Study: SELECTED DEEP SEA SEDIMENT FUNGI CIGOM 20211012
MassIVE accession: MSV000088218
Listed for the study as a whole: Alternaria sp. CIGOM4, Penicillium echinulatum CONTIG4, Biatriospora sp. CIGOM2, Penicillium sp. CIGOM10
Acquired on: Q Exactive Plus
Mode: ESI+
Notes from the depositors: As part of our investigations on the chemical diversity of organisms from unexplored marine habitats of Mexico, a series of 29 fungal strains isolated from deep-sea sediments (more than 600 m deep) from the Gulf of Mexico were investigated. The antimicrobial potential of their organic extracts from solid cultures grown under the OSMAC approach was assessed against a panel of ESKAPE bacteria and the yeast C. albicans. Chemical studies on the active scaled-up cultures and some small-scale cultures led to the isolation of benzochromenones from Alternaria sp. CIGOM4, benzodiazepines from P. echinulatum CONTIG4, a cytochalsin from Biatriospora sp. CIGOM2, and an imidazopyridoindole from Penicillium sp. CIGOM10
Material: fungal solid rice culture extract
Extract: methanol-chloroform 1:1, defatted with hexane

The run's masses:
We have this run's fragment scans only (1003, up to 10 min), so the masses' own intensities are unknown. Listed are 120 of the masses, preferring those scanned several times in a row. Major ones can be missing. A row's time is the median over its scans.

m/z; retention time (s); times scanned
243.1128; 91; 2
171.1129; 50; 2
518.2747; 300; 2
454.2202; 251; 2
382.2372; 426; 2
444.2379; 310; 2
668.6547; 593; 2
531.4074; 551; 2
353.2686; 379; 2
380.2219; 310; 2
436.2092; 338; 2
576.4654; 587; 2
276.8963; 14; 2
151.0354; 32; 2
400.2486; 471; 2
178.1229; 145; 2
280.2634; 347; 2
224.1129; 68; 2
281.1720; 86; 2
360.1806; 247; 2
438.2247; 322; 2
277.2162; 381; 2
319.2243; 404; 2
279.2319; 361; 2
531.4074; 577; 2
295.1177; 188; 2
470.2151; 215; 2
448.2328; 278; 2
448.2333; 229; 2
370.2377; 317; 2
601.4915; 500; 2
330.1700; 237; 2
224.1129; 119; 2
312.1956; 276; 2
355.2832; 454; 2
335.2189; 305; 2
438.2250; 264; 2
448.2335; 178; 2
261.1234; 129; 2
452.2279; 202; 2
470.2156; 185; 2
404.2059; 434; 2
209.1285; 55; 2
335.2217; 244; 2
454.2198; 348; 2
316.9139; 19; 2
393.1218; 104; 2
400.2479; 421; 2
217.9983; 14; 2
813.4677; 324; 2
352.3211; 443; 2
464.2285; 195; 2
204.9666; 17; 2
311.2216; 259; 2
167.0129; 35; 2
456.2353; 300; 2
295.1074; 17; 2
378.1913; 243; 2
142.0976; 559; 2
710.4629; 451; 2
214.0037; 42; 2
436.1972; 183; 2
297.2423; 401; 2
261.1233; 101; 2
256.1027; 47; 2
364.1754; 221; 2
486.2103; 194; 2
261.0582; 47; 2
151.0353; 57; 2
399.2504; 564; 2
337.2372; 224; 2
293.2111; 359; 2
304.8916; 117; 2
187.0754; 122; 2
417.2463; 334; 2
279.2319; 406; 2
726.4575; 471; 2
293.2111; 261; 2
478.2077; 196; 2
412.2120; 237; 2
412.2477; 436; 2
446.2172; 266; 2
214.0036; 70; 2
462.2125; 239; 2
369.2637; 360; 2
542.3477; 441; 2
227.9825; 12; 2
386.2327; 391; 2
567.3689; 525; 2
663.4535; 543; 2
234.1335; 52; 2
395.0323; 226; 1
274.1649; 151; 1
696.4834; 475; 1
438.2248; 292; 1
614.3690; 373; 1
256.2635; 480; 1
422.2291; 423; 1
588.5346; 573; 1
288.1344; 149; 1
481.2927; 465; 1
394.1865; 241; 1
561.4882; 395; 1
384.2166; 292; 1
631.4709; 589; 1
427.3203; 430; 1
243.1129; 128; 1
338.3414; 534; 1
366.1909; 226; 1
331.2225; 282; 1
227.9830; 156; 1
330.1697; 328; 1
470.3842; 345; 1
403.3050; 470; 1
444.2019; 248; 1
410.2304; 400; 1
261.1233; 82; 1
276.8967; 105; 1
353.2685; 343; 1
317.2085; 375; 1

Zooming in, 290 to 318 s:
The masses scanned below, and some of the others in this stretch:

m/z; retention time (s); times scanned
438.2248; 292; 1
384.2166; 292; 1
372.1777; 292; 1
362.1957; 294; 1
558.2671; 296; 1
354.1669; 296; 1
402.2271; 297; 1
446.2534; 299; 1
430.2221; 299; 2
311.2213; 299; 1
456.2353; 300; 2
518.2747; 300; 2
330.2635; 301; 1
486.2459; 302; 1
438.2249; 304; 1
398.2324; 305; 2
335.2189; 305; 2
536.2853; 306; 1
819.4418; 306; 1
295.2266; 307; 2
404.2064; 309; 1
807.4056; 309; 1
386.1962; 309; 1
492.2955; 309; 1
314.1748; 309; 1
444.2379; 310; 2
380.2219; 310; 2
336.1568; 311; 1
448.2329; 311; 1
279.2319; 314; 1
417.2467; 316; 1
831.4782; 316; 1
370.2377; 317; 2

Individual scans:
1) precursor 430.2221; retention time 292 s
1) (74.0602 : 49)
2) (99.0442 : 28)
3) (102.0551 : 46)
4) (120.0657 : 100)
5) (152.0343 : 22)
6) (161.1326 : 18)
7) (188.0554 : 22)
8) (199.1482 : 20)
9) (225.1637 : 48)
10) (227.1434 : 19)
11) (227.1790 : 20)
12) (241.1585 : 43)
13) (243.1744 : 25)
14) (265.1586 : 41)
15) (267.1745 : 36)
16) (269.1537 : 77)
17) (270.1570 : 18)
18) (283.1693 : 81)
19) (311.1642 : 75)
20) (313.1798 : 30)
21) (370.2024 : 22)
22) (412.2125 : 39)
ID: Ion formula C24H32NO6+; adduct and structure open. Confidence 0.98.
Peak formulas, by exact mass:
- m/z 412.2125 C24H30NO5+ loss of H2O
- m/z 370.2024 C22H28NO4+ loss of C2H4O2
- m/z 313.1798 C20H25O3+
- m/z 311.1642 C20H23O3+
- m/z 283.1693 C19H23O2+
- m/z 269.1537 C18H21O2+
- m/z 267.1745 C19H23O+
- m/z 265.1586 C19H21O+
- m/z 243.1744 C17H23O+
- m/z 241.1585 C17H21O+
- m/z 227.1790 C17H23+
- m/z 227.1434 C16H19O+
- m/z 225.1637 C17H21+
- m/z 199.1482 C15H19+
- m/z 188.0554 C7H10NO5+
- m/z 152.0343 C7H6NO3+
- m/z 120.0657 C4H10NO3+
- m/z 102.0551 C4H8NO2+
- m/z 99.0442 C5H7O2+
- m/z 74.0602 C3H8NO+

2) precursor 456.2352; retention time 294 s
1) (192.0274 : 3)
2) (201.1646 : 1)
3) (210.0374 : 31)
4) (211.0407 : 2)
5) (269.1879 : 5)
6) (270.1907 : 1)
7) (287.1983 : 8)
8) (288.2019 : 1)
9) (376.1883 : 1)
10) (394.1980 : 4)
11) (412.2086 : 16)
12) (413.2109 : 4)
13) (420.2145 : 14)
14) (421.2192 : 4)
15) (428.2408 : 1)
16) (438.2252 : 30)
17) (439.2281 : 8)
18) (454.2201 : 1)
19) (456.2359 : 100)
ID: Ion C24H35NNaO6+, likely [M+Na]+ of C24H35NO6; structure open. Confidence 0.98.
Peak formulas, by exact mass:
- m/z 456.2359 precursor
- m/z 438.2252 C24H33NNaO5+ loss of H2O
- m/z 412.2086 C22H31NNaO5+ loss of C2H4O
- m/z 394.1980 C22H29NNaO4+ loss of C2H6O2
- m/z 287.1983 C17H28NaO2+
- m/z 269.1879 C17H26NaO+
- m/z 210.0374 C7H9NNaO5+
- m/z 192.0274 C7H7NNaO4+

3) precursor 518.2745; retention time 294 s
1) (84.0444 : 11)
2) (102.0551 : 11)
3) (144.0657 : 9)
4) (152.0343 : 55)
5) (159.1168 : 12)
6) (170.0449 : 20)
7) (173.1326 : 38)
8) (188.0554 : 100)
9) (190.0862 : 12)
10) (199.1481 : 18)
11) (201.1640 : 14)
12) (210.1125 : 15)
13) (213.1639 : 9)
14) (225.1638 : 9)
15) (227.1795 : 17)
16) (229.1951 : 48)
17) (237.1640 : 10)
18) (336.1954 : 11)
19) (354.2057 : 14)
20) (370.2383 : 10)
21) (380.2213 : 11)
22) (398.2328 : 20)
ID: Ion C28H40NO8+, likely [M+H]+ of C28H39NO8; structure open. Confidence 0.96.
Peak formulas, by exact mass:
- m/z 398.2328 C24H32NO4+
- m/z 380.2213 C24H30NO3+
- m/z 370.2383 C23H32NO3+
- m/z 354.2057 C22H28NO3+
- m/z 336.1954 C22H26NO2+
- m/z 237.1640 C18H21+
- m/z 229.1951 C17H25+
- m/z 227.1795 C17H23+
- m/z 225.1638 C17H21+
- m/z 213.1639 C16H21+
- m/z 210.1125 C11H16NO3+
- m/z 201.1640 C15H21+
- m/z 199.1481 C15H19+
- m/z 190.0862 C11H12NO2+
- m/z 188.0554 C7H10NO5+
- m/z 173.1326 C13H17+
- m/z 170.0449 C7H8NO4+
- m/z 152.0343 C7H6NO3+
- m/z 144.0657 C6H10NO3+
- m/z 102.0551 C4H8NO2+
- m/z 84.0444 C4H6NO+

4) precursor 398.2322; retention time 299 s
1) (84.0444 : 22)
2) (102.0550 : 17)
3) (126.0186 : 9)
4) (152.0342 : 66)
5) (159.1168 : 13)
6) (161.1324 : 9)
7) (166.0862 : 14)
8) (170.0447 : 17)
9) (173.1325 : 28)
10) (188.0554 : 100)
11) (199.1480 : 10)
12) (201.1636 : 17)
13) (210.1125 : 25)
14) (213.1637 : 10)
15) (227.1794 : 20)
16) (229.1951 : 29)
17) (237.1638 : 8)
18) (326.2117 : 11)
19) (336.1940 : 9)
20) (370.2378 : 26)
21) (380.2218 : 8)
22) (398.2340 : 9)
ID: Ion C24H32NO4+, likely [M+H]+ of C24H31NO4; structure open. Confidence 0.92. Class: Pyrrolines.
Peak formulas, by exact mass:
- m/z 398.2340 precursor
- m/z 380.2218 C24H30NO3+ loss of H2O
- m/z 370.2378 C23H32NO3+ loss of CO
- m/z 326.2117 C21H28NO2+ loss of C3H4O2
- m/z 237.1638 C18H21+
- m/z 229.1951 C17H25+
- m/z 227.1794 C17H23+
- m/z 213.1637 C16H21+
- m/z 210.1125 C11H16NO3+
- m/z 201.1636 C15H21+
- m/z 199.1480 C15H19+
- m/z 173.1325 C13H17+
- m/z 170.0447 C7H8NO4+
- m/z 166.0862 C9H12NO2+
- m/z 152.0342 C7H6NO3+
- m/z 126.0186 C5H4NO3+
- m/z 102.0550 C4H8NO2+
- m/z 84.0444 C4H6NO+
Candidates for C24H31NO4 [M+H]+, with the chance of each:
- 0.15 Altercrasin E, CC=CC1C=C2C=CC3CC(C)CCC3C2(C)C(=O)C12C(=O)NC(C(C)O)C2=O
- 0.10 CC=CC=CC1C=CC2CC(C)C=CC2C1(C)C(O)=C1C(=O)NC(C(C)O)C1=O (in silico)
- 0.75 something else

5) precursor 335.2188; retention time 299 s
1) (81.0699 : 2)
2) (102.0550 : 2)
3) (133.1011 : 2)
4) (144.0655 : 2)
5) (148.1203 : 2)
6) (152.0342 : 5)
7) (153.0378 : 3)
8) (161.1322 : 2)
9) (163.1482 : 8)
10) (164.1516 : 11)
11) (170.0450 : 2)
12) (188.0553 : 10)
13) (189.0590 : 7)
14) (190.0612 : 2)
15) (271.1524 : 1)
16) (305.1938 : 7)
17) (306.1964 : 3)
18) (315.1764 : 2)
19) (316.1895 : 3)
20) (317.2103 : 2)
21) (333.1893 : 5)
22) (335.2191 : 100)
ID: Ion formula C18H32NaO4+; adduct and structure open. Another ion of the same compound would help confirm this.

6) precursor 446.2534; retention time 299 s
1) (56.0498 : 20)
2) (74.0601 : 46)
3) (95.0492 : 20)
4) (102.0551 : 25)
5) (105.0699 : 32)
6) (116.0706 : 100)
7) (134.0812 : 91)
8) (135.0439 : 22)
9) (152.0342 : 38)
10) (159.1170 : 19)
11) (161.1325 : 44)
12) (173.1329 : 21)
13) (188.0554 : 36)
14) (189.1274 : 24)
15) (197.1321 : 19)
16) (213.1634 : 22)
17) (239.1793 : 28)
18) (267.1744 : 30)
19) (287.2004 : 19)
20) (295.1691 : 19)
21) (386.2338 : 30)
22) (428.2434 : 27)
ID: Ion C25H36NO6+, likely [M+H]+ of C25H35NO6; structure open. Confidence 0.80.
Peak formulas, by exact mass:
- m/z 428.2434 C25H34NO5+ loss of H2O
- m/z 386.2338 C23H32NO4+ loss of C2H4O2
- m/z 295.1691 C20H23O2+
- m/z 287.2004 C19H27O2+
- m/z 267.1744 C19H23O+
- m/z 239.1793 C18H23+
- m/z 213.1634 C16H21+
- m/z 197.1321 C15H17+
- m/z 189.1274 C13H17O+
- m/z 188.0554 C7H10NO5+
- m/z 173.1329 C13H17+
- m/z 152.0342 C7H6NO3+
- m/z 135.0439 C8H7O2+
- m/z 134.0812 C5H12NO3+
- m/z 116.0706 C5H10NO2+
- m/z 105.0699 C8H9+
- m/z 102.0551 C4H8NO2+
- m/z 95.0492 C6H7O+
- m/z 74.0601 C3H8NO+
- m/z 56.0498 C3H6N+

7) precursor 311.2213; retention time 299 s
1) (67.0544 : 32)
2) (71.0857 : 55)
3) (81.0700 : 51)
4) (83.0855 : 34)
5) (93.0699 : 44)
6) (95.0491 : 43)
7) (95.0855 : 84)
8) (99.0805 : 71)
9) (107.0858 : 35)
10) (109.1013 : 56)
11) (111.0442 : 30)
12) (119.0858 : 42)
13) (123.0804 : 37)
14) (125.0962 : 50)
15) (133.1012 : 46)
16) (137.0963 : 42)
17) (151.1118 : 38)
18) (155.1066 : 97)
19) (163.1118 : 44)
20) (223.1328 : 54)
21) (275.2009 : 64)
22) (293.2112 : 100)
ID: Ion formula C18H31O4+; adduct and structure open. Confidence 1.00.
Peak formulas, by exact mass:
- m/z 293.2112 C18H29O3+ loss of H2O
- m/z 275.2009 C18H27O2+ loss of 2 H2O
- m/z 223.1328 C13H19O3+ loss of C5H12O
- m/z 163.1118 C11H15O+
- m/z 155.1066 C9H15O2+
- m/z 151.1118 C10H15O+
- m/z 137.0963 C9H13O+
- m/z 133.1012 C10H13+
- m/z 125.0962 C8H13O+
- m/z 123.0804 C8H11O+
- m/z 119.0858 C9H11+
- m/z 111.0442 C6H7O2+
- m/z 109.1013 C8H13+
- m/z 107.0858 C8H11+
- m/z 99.0805 C6H11O+
- m/z 95.0855 C7H11+
- m/z 95.0491 C6H7O+
- m/z 93.0699 C7H9+
- m/z 83.0855 C6H11+
- m/z 81.0700 C6H9+
- m/z 71.0857 C5H11+
- m/z 67.0544 C5H7+

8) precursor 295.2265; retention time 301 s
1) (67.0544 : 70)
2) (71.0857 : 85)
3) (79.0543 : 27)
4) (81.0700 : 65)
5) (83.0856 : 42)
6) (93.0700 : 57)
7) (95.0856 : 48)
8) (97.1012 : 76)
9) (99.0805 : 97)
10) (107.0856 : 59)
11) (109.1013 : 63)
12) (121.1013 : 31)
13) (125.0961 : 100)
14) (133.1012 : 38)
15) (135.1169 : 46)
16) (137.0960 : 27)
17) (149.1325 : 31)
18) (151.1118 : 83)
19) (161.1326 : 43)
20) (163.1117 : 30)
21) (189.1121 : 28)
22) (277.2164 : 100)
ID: Ion C18H31O3+, likely [M+H]+ of C18H30O3; structure open. Confidence 0.96. Class: Fatty Acyls.
Peak formulas, by exact mass:
- m/z 277.2164 C18H29O2+ loss of H2O
- m/z 163.1117 C11H15O+
- m/z 151.1118 C10H15O+
- m/z 149.1325 C11H17+
- m/z 137.0960 C9H13O+
- m/z 135.1169 C10H15+
- m/z 133.1012 C10H13+
- m/z 125.0961 C8H13O+
- m/z 121.1013 C9H13+
- m/z 109.1013 C8H13+
- m/z 107.0856 C8H11+
- m/z 99.0805 C6H11O+
- m/z 97.1012 C7H13+
- m/z 95.0856 C7H11+
- m/z 93.0700 C7H9+
- m/z 83.0856 C6H11+
- m/z 81.0700 C6H9+
- m/z 79.0543 C6H7+
- m/z 71.0857 C5H11+
- m/z 67.0544 C5H7+

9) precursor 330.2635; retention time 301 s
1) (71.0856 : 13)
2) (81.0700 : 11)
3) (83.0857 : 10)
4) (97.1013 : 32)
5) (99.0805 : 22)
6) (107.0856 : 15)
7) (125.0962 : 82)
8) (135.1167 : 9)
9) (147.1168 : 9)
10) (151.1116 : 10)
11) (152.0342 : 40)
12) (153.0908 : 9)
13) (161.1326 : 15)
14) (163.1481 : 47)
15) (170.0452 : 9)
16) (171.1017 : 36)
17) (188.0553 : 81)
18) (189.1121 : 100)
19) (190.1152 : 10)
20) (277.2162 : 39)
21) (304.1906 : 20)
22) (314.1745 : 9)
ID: Ion C18H36NO4+, likely [M+NH4]+ of C18H32O4; structure open. Confidence 0.93.
Peak formulas, by exact mass:
- m/z 277.2162 C18H29O2+ loss of 2 H2O + NH3
- m/z 189.1121 C9H17O4+
- m/z 171.1017 C9H15O3+
- m/z 163.1481 C12H19+
- m/z 153.0908 C9H13O2+
- m/z 151.1116 C10H15O+
- m/z 147.1168 C11H15+
- m/z 135.1167 C10H15+
- m/z 125.0962 C8H13O+
- m/z 107.0856 C8H11+
- m/z 99.0805 C6H11O+
- m/z 97.1013 C7H13+
- m/z 83.0857 C6H11+
- m/z 81.0700 C6H9+
- m/z 71.0856 C5H11+

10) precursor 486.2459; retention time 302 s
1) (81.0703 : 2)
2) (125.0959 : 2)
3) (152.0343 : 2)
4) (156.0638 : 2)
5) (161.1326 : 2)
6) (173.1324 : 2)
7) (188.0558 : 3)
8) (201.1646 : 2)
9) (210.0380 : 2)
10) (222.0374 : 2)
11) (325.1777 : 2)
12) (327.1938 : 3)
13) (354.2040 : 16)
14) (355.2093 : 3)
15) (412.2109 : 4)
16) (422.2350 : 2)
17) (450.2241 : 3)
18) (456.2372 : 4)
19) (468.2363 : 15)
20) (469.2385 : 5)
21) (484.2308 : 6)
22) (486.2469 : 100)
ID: Ion C25H37NNaO7+, likely [M+Na]+ of C25H37NO7; structure open. Confidence 0.98.
Peak formulas, by exact mass:
- m/z 486.2469 precursor
- m/z 468.2363 C25H35NNaO6+ loss of H2O
- m/z 456.2372 C24H35NNaO6+ loss of CH2O
- m/z 354.2040 C20H29NNaO3+
- m/z 327.1938 C19H28NaO3+
- m/z 325.1777 C19H26NaO3+
- m/z 222.0374 C8H9NNaO5+
- m/z 210.0380 C7H9NNaO5+
- m/z 201.1646 C15H21+
- m/z 188.0558 C7H10NO5+
- m/z 173.1324 C13H17+
- m/z 156.0638 C5H11NNaO3+
- m/z 152.0343 C7H6NO3+
- m/z 125.0959 C8H13O+
- m/z 81.0703 C6H9+

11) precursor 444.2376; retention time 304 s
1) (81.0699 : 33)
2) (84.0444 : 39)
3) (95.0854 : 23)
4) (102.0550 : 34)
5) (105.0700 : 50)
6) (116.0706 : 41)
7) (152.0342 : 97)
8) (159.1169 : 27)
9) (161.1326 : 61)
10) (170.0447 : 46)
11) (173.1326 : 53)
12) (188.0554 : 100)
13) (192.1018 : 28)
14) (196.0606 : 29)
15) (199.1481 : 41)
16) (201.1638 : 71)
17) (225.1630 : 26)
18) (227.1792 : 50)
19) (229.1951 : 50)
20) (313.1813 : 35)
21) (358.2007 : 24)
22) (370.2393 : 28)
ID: Ion C25H34NO6+, likely [M+H]+ of C25H33NO6; structure open. Confidence 0.96.
Peak formulas, by exact mass:
- m/z 358.2007 C21H28NO4+ loss of C4H6O2
- m/z 229.1951 C17H25+
- m/z 227.1792 C17H23+
- m/z 225.1630 C17H21+
- m/z 201.1638 C15H21+
- m/z 199.1481 C15H19+
- m/z 196.0606 C9H10NO4+
- m/z 192.1018 C11H14NO2+
- m/z 188.0554 C7H10NO5+
- m/z 173.1326 C13H17+
- m/z 170.0447 C7H8NO4+
- m/z 152.0342 C7H6NO3+
- m/z 116.0706 C5H10NO2+
- m/z 105.0700 C8H9+
- m/z 102.0550 C4H8NO2+
- m/z 95.0854 C7H11+
- m/z 84.0444 C4H6NO+
- m/z 81.0699 C6H9+

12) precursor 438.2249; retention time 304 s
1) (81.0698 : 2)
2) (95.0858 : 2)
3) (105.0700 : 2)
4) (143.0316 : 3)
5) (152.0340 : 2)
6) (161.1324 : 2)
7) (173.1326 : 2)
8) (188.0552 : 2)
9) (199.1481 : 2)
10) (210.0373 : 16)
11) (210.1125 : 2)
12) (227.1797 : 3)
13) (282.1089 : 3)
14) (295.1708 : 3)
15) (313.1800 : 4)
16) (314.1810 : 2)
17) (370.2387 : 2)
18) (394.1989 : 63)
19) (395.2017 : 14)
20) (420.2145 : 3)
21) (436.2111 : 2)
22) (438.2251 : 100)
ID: Ion C24H33NNaO5+, likely [M+Na]+ of C24H33NO5; structure open. Confidence 0.91.
Peak formulas, by exact mass:
- m/z 438.2251 precursor
- m/z 420.2145 C24H31NNaO4+ loss of H2O
- m/z 394.1989 C22H29NNaO4+ loss of C2H4O
- m/z 313.1800 C20H25O3+
- m/z 227.1797 C17H23+
- m/z 210.0373 C7H9NNaO5+
- m/z 143.0316 C4H8NaO4+

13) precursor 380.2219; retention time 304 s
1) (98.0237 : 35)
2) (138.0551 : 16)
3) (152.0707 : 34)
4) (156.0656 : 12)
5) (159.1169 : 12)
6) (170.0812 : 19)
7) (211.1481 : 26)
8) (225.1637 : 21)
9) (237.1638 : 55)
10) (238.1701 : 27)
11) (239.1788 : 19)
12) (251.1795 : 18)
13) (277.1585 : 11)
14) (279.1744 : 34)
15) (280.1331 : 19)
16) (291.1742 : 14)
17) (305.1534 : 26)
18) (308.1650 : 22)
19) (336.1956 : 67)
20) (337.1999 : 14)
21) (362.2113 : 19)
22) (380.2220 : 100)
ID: Ion formula C24H30NO3+; adduct and structure open. Confidence 0.97.
Peak formulas, by exact mass:
- m/z 380.2220 precursor
- m/z 362.2113 C24H28NO2+ loss of H2O
- m/z 336.1956 C22H26NO2+ loss of C2H4O
- m/z 308.1650 C20H22NO2+ loss of C4H8O
- m/z 305.1534 C21H21O2+ loss of C3H9NO
- m/z 291.1742 C21H23O+ loss of C3H7NO2
- m/z 280.1331 C18H18NO2+
- m/z 279.1744 C20H23O+
- m/z 277.1585 C20H21O+
- m/z 251.1795 C19H23+
- m/z 239.1788 C18H23+
- m/z 237.1638 C18H21+
- m/z 225.1637 C17H21+
- m/z 211.1481 C16H19+
- m/z 170.0812 C8H12NO3+
- m/z 156.0656 C7H10NO3+
- m/z 152.0707 C8H10NO2+
- m/z 138.0551 C7H8NO2+
- m/z 98.0237 C4H4NO2+

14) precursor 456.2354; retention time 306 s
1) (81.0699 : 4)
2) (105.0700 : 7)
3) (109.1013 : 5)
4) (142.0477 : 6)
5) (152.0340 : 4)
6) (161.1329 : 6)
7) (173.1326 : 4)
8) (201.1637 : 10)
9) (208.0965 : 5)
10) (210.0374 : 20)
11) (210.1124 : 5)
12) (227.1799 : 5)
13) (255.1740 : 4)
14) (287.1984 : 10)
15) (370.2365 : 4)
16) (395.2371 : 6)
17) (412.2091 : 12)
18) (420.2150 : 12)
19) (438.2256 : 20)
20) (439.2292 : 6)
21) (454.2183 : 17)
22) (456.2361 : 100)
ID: Ion C24H35NNaO6+, likely [M+Na]+ of C24H35NO6; structure open. Confidence 0.94.
Peak formulas, by exact mass:
- m/z 456.2361 precursor
- m/z 438.2256 C24H33NNaO5+ loss of H2O
- m/z 412.2091 C22H31NNaO5+ loss of C2H4O
- m/z 370.2365 C21H33NNaO3+ loss of C3H2O3
- m/z 287.1984 C17H28NaO2+
- m/z 255.1740 C18H23O+
- m/z 227.1799 C17H23+
- m/z 210.1124 C11H16NO3+
- m/z 210.0374 C7H9NNaO5+
- m/z 208.0965 C11H14NO3+
- m/z 201.1637 C15H21+
- m/z 173.1326 C13H17+
- m/z 152.0340 C7H6NO3+
- m/z 142.0477 C4H9NNaO3+
- m/z 109.1013 C8H13+
- m/z 105.0700 C8H9+
- m/z 81.0699 C6H9+

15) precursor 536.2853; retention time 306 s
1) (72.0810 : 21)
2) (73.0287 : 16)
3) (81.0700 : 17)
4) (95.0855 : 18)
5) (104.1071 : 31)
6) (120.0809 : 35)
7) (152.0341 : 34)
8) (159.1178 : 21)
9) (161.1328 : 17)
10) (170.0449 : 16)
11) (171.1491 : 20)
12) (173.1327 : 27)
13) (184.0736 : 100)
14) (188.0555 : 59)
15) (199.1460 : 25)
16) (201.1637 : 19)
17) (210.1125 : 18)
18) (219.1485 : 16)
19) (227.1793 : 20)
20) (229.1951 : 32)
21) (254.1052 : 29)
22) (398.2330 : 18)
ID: Low-mass fragments fit 173.1327 C13H17+, 171.1491 C9H19N2O+, 170.0449 C7H8NO4+, 120.0809 C8H10N+, 104.1071 C5H14NO+, 95.0855 C7H11+, 81.0700 C6H9+, 73.0287 C3H5O2+, 72.0810 C4H10N+. Possible markers: 120.0809 (phenylalanine immonium), 104.1071 (choline).

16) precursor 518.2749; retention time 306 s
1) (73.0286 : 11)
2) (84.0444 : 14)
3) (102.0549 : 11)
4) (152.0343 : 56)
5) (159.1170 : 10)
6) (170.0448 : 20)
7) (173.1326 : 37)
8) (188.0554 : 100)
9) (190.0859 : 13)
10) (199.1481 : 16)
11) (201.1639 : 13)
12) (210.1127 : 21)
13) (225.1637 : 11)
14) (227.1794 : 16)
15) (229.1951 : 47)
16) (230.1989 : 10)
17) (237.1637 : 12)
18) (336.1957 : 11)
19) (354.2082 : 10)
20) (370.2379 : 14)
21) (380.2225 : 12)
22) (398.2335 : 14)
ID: Ion C28H40NO8+, likely [M+H]+ of C28H39NO8; structure open. Confidence 0.96.
Peak formulas, by exact mass:
- m/z 398.2335 C24H32NO4+
- m/z 380.2225 C24H30NO3+
- m/z 370.2379 C23H32NO3+
- m/z 336.1957 C22H26NO2+
- m/z 237.1637 C18H21+
- m/z 229.1951 C17H25+
- m/z 227.1794 C17H23+
- m/z 225.1637 C17H21+
- m/z 210.1127 C11H16NO3+
- m/z 201.1639 C15H21+
- m/z 199.1481 C15H19+
- m/z 190.0859 C11H12NO2+
- m/z 188.0554 C7H10NO5+
- m/z 173.1326 C13H17+
- m/z 170.0448 C7H8NO4+
- m/z 152.0343 C7H6NO3+
- m/z 102.0549 C4H8NO2+
- m/z 84.0444 C4H6NO+
- m/z 73.0286 C3H5O2+

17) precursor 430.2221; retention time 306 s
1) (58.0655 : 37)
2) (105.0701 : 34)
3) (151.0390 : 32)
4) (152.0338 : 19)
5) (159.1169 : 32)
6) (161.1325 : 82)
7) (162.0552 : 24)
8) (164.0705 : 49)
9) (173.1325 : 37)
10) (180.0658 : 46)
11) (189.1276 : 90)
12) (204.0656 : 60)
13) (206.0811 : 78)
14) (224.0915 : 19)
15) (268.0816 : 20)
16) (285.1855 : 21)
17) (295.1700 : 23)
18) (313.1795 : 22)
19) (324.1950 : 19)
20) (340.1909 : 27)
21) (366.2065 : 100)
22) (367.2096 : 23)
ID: Ion formula C24H32NO6+; adduct and structure open. Confidence 0.99.
Peak formulas, by exact mass:
- m/z 366.2065 C23H28NO3+ loss of CH2O2 + H2O
- m/z 340.1909 C21H26NO3+ loss of C3H6O3
- m/z 324.1950 C21H26NO2+
- m/z 313.1795 C20H25O3+
- m/z 295.1700 C20H23O2+
- m/z 285.1855 C19H25O2+
- m/z 268.0816 C12H14NO6+
- m/z 224.0915 C11H14NO4+
- m/z 206.0811 C11H12NO3+
- m/z 204.0656 C11H10NO3+
- m/z 189.1276 C13H17O+
- m/z 180.0658 C9H10NO3+
- m/z 173.1325 C13H17+
- m/z 164.0705 C9H10NO2+
- m/z 162.0552 C9H8NO2+
- m/z 152.0338 C7H6NO3+
- m/z 151.0390 C8H7O3+
- m/z 105.0701 C8H9+
- m/z 58.0655 C3H8N+

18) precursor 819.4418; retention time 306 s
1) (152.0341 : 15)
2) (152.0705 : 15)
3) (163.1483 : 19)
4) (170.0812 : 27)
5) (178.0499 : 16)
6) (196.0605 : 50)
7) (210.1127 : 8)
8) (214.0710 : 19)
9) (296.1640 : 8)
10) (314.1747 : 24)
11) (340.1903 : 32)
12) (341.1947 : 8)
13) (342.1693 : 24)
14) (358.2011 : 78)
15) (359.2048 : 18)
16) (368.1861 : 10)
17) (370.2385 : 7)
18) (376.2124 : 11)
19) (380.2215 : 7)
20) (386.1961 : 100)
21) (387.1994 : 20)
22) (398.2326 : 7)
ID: Low-mass fragments fit 170.0812 C8H12NO3+, 163.1483 C12H19+, 152.0705 C8H10NO2+.

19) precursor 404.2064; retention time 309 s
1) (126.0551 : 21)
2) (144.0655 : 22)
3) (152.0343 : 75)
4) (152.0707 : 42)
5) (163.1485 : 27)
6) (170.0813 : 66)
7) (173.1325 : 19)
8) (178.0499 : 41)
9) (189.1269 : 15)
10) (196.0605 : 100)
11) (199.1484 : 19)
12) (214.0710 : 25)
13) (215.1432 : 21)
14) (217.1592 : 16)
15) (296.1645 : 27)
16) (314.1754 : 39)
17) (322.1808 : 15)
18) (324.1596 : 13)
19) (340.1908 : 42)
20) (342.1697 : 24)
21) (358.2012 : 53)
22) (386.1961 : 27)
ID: Ion C22H30NO6+, likely [M+H]+ of C22H29NO6; structure open. Confidence 0.99.
Peak formulas, by exact mass:
- m/z 386.1961 C22H28NO5+ loss of H2O
- m/z 358.2012 C21H28NO4+ loss of CH2O2
- m/z 342.1697 C20H24NO4+ loss of C2H6O2
- m/z 340.1908 C21H26NO3+ loss of CH2O2 + H2O
- m/z 324.1596 C20H22NO3+
- m/z 322.1808 C21H24NO2+
- m/z 314.1754 C19H24NO3+ loss of C3H6O3
- m/z 296.1645 C19H22NO2+
- m/z 217.1592 C15H21O+
- m/z 215.1432 C15H19O+
- m/z 214.0710 C9H12NO5+
- m/z 199.1484 C15H19+
- m/z 196.0605 C9H10NO4+
- m/z 189.1269 C13H17O+
- m/z 178.0499 C9H8NO3+
- m/z 173.1325 C13H17+
- m/z 170.0813 C8H12NO3+
- m/z 163.1485 C12H19+
- m/z 152.0707 C8H10NO2+
- m/z 152.0343 C7H6NO3+
- m/z 144.0655 C6H10NO3+
- m/z 126.0551 C6H8NO2+

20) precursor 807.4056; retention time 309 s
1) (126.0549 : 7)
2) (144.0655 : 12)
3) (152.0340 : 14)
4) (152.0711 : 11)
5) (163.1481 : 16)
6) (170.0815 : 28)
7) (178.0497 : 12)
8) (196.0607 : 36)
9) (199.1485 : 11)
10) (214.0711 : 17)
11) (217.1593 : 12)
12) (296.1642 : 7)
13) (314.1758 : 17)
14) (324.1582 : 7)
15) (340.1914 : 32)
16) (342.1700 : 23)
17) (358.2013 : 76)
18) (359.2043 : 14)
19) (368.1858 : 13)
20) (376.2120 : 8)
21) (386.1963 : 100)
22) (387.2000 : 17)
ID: Appears at about the same time as scan 19, and the two masses fit one molecule, C22H29NO6, as [M+H]+ there and [2M+H]+ here. So this ion is probably C44H59N2O12+.
Peak formulas, by exact mass:
- m/z 386.1963 C22H28NO5+
- m/z 376.2120 C21H30NO5+
- m/z 368.1858 C22H26NO4+
- m/z 358.2013 C21H28NO4+
- m/z 342.1700 C20H24NO4+
- m/z 340.1914 C21H26NO3+
- m/z 314.1758 C19H24NO3+
- m/z 296.1642 C19H22NO2+
- m/z 217.1593 C15H21O+
- m/z 214.0711 C9H12NO5+
- m/z 199.1485 C15H19+
- m/z 196.0607 C9H10NO4+
- m/z 178.0497 C9H8NO3+
- m/z 170.0815 C8H12NO3+
- m/z 163.1481 C12H19+
- m/z 152.0711 C8H10NO2+
- m/z 152.0340 C7H6NO3+
- m/z 144.0655 C6H10NO3+
- m/z 126.0549 C6H8NO2+

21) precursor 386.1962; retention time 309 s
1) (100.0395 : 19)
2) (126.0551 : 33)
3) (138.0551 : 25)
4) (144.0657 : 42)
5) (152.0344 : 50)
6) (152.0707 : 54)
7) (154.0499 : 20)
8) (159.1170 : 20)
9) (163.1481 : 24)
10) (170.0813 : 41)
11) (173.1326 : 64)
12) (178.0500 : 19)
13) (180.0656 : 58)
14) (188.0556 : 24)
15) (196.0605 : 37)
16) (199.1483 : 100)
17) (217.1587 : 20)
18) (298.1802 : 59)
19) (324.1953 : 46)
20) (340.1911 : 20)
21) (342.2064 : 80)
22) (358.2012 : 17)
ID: Appears at about the same time as scan 19, and the two masses fit one molecule, C22H29NO6, as [M+H]+ there and [M+H-H2O]+ here. That would make the ion C22H28NO5+.
Peak formulas, by exact mass:
- m/z 358.2012 C21H28NO4+ loss of CO
- m/z 342.2064 C21H28NO3+ loss of CO2
- m/z 340.1911 C21H26NO3+ loss of CH2O2
- m/z 324.1953 C21H26NO2+ loss of CH2O3
- m/z 298.1802 C19H24NO2+ loss of C3H4O3
- m/z 217.1587 C15H21O+
- m/z 199.1483 C15H19+
- m/z 196.0605 C9H10NO4+
- m/z 188.0556 C7H10NO5+
- m/z 180.0656 C9H10NO3+
- m/z 178.0500 C9H8NO3+
- m/z 173.1326 C13H17+
- m/z 170.0813 C8H12NO3+
- m/z 163.1481 C12H19+
- m/z 154.0499 C7H8NO3+
- m/z 152.0707 C8H10NO2+
- m/z 152.0344 C7H6NO3+
- m/z 144.0657 C6H10NO3+
- m/z 138.0551 C7H8NO2+
- m/z 126.0551 C6H8NO2+
- m/z 100.0395 C4H6NO2+

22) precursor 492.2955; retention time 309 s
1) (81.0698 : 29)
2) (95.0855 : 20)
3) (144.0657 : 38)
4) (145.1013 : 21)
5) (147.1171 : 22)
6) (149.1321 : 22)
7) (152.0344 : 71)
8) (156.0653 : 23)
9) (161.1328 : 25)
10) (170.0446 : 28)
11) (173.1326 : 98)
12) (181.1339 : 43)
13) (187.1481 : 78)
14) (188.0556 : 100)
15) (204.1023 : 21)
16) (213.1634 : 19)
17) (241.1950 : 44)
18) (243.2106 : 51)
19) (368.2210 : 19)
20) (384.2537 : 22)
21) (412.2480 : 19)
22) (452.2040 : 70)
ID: Best ion formula, uncertain: C27H42NO7+. Confidence 0.89.
Peak formulas, by exact mass:
- m/z 412.2480 C25H34NO4+
- m/z 384.2537 C24H34NO3+
- m/z 243.2106 C18H27+
- m/z 241.1950 C18H25+
- m/z 213.1634 C16H21+
- m/z 204.1023 C12H14NO2+
- m/z 188.0556 C7H10NO5+
- m/z 187.1481 C14H19+
- m/z 173.1326 C13H17+
- m/z 170.0446 C7H8NO4+
- m/z 156.0653 C7H10NO3+
- m/z 152.0344 C7H6NO3+
- m/z 149.1321 C11H17+
- m/z 147.1171 C11H15+
- m/z 145.1013 C11H13+
- m/z 95.0855 C7H11+
- m/z 81.0698 C6H9+

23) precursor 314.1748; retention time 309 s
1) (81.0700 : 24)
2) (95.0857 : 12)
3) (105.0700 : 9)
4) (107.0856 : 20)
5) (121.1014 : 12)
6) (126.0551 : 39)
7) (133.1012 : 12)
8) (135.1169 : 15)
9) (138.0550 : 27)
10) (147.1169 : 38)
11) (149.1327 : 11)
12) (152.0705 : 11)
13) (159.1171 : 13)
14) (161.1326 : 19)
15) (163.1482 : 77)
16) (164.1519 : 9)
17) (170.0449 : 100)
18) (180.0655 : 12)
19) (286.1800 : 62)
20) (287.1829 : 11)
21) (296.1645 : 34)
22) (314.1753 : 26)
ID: Ion formula C19H24NO3+; adduct and structure open. Confidence 0.95.
Peak formulas, by exact mass:
- m/z 314.1753 precursor
- m/z 296.1645 C19H22NO2+ loss of H2O
- m/z 286.1800 C18H24NO2+ loss of CO
- m/z 180.0655 C9H10NO3+
- m/z 163.1482 C12H19+
- m/z 152.0705 C8H10NO2+
- m/z 149.1327 C11H17+
- m/z 147.1169 C11H15+
- m/z 138.0550 C7H8NO2+
- m/z 135.1169 C10H15+
- m/z 133.1012 C10H13+
- m/z 126.0551 C6H8NO2+
- m/z 121.1014 C9H13+
- m/z 107.0856 C8H11+
- m/z 105.0700 C8H9+
- m/z 95.0857 C7H11+
- m/z 81.0700 C6H9+

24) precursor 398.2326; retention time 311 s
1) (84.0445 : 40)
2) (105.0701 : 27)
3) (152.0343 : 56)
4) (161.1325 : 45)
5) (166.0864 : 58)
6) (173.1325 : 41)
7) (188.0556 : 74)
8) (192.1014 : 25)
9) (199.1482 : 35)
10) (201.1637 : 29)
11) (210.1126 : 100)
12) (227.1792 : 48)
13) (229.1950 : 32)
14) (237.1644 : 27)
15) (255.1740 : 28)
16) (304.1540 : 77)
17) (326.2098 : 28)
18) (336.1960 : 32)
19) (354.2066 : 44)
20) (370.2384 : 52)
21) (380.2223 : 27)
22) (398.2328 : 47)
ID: Ion C24H32NO4+, likely [M+H]+ of C24H31NO4; structure open. Confidence 0.95.
Peak formulas, by exact mass:
- m/z 398.2328 precursor
- m/z 380.2223 C24H30NO3+ loss of H2O
- m/z 370.2384 C23H32NO3+ loss of CO
- m/z 354.2066 C22H28NO3+ loss of C2H4O
- m/z 336.1960 C22H26NO2+ loss of C2H6O2
- m/z 304.1540 C17H22NO4+ loss of C7H10
- m/z 255.1740 C18H23O+
- m/z 237.1644 C18H21+
- m/z 229.1950 C17H25+
- m/z 227.1792 C17H23+
- m/z 210.1126 C11H16NO3+
- m/z 201.1637 C15H21+
- m/z 199.1482 C15H19+
- m/z 192.1014 C11H14NO2+
- m/z 173.1325 C13H17+
- m/z 166.0864 C9H12NO2+
- m/z 152.0343 C7H6NO3+
- m/z 105.0701 C8H9+
- m/z 84.0445 C4H6NO+
Candidates for C24H31NO4 [M+H]+, with the chance of each:
- 0.10 Altercrasin E, CC=CC1C=C2C=CC3CC(C)CCC3C2(C)C(=O)C12C(=O)NC(C(C)O)C2=O
- 0.10 CC=CC=CC1C=CC2CC(C)C=CC2C1(C)C(O)=C1C(=O)NC(C(C)O)C1=O (in silico)
- 0.80 something else

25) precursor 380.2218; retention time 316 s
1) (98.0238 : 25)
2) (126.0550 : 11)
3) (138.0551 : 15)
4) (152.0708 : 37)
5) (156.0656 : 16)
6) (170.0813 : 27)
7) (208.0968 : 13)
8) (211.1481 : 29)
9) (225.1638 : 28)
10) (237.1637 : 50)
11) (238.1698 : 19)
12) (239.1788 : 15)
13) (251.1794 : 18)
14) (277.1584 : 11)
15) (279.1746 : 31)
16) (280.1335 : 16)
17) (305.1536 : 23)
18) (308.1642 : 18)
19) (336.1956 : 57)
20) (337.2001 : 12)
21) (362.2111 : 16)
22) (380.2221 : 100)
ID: Ion formula C24H30NO3+; adduct and structure open. Confidence 0.97.
Peak formulas, by exact mass:
- m/z 380.2221 precursor
- m/z 362.2111 C24H28NO2+ loss of H2O
- m/z 336.1956 C22H26NO2+ loss of C2H4O
- m/z 308.1642 C20H22NO2+ loss of C4H8O
- m/z 305.1536 C21H21O2+ loss of C3H9NO
- m/z 280.1335 C18H18NO2+
- m/z 279.1746 C20H23O+
- m/z 277.1584 C20H21O+
- m/z 251.1794 C19H23+
- m/z 239.1788 C18H23+
- m/z 237.1637 C18H21+
- m/z 225.1638 C17H21+
- m/z 211.1481 C16H19+
- m/z 208.0968 C11H14NO3+
- m/z 170.0813 C8H12NO3+
- m/z 156.0656 C7H10NO3+
- m/z 152.0708 C8H10NO2+
- m/z 138.0551 C7H8NO2+
- m/z 126.0550 C6H8NO2+
- m/z 98.0238 C4H4NO2+

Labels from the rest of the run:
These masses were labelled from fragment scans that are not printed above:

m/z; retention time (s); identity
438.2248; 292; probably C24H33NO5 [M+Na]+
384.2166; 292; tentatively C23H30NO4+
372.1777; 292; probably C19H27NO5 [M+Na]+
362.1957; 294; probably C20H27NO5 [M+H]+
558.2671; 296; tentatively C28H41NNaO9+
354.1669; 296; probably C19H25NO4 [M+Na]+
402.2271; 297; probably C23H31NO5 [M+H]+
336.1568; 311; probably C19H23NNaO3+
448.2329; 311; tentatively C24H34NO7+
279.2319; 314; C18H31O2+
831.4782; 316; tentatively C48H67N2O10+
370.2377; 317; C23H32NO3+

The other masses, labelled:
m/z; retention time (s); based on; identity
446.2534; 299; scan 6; probably C25H35NO6 [M+H]+
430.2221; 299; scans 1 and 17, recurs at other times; C24H32NO6+ (perhaps background, or a peak's tail)
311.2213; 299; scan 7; C18H31O4+
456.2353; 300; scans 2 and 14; probably C24H35NO6 [M+Na]+
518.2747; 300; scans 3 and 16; probably C28H39NO8 [M+H]+
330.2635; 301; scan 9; probably C18H32O4 [M+NH4]+
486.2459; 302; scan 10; probably C25H37NO7 [M+Na]+
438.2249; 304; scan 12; probably C24H33NO5 [M+Na]+
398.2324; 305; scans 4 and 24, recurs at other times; probably C24H31NO4 [M+H]+ (perhaps background, or a peak's tail)
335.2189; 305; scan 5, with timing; probably [M+Na]+ of the molecule that gives 330.2635 (C18H32O4)
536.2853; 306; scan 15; no label
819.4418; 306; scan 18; no label
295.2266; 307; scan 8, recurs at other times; probably C18H30O3 [M+H]+ (perhaps background, or a peak's tail)
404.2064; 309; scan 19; probably C22H29NO6 [M+H]+
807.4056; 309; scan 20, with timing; probably [2M+H]+ of the molecule that gives 404.2064 (C22H29NO6)
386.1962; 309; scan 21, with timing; probably [M+H-H2O]+ of the molecule that gives 404.2064 (C22H29NO6)
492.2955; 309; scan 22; tentatively C27H42NO7+
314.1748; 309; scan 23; C19H24NO3+
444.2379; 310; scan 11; probably C25H33NO6 [M+H]+
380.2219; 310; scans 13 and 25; C24H30NO3+
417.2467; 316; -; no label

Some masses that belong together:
- At 301 s, 2 masses probably come from one molecule, C18H32O4: 330.2635 [M+NH4]+ and 335.2189 [M+Na]+.
- At 309 s, 3 masses probably come from one molecule, C22H29NO6: 404.2064 [M+H]+, 386.1962 [M+H-H2O]+ and 807.4056 [2M+H]+.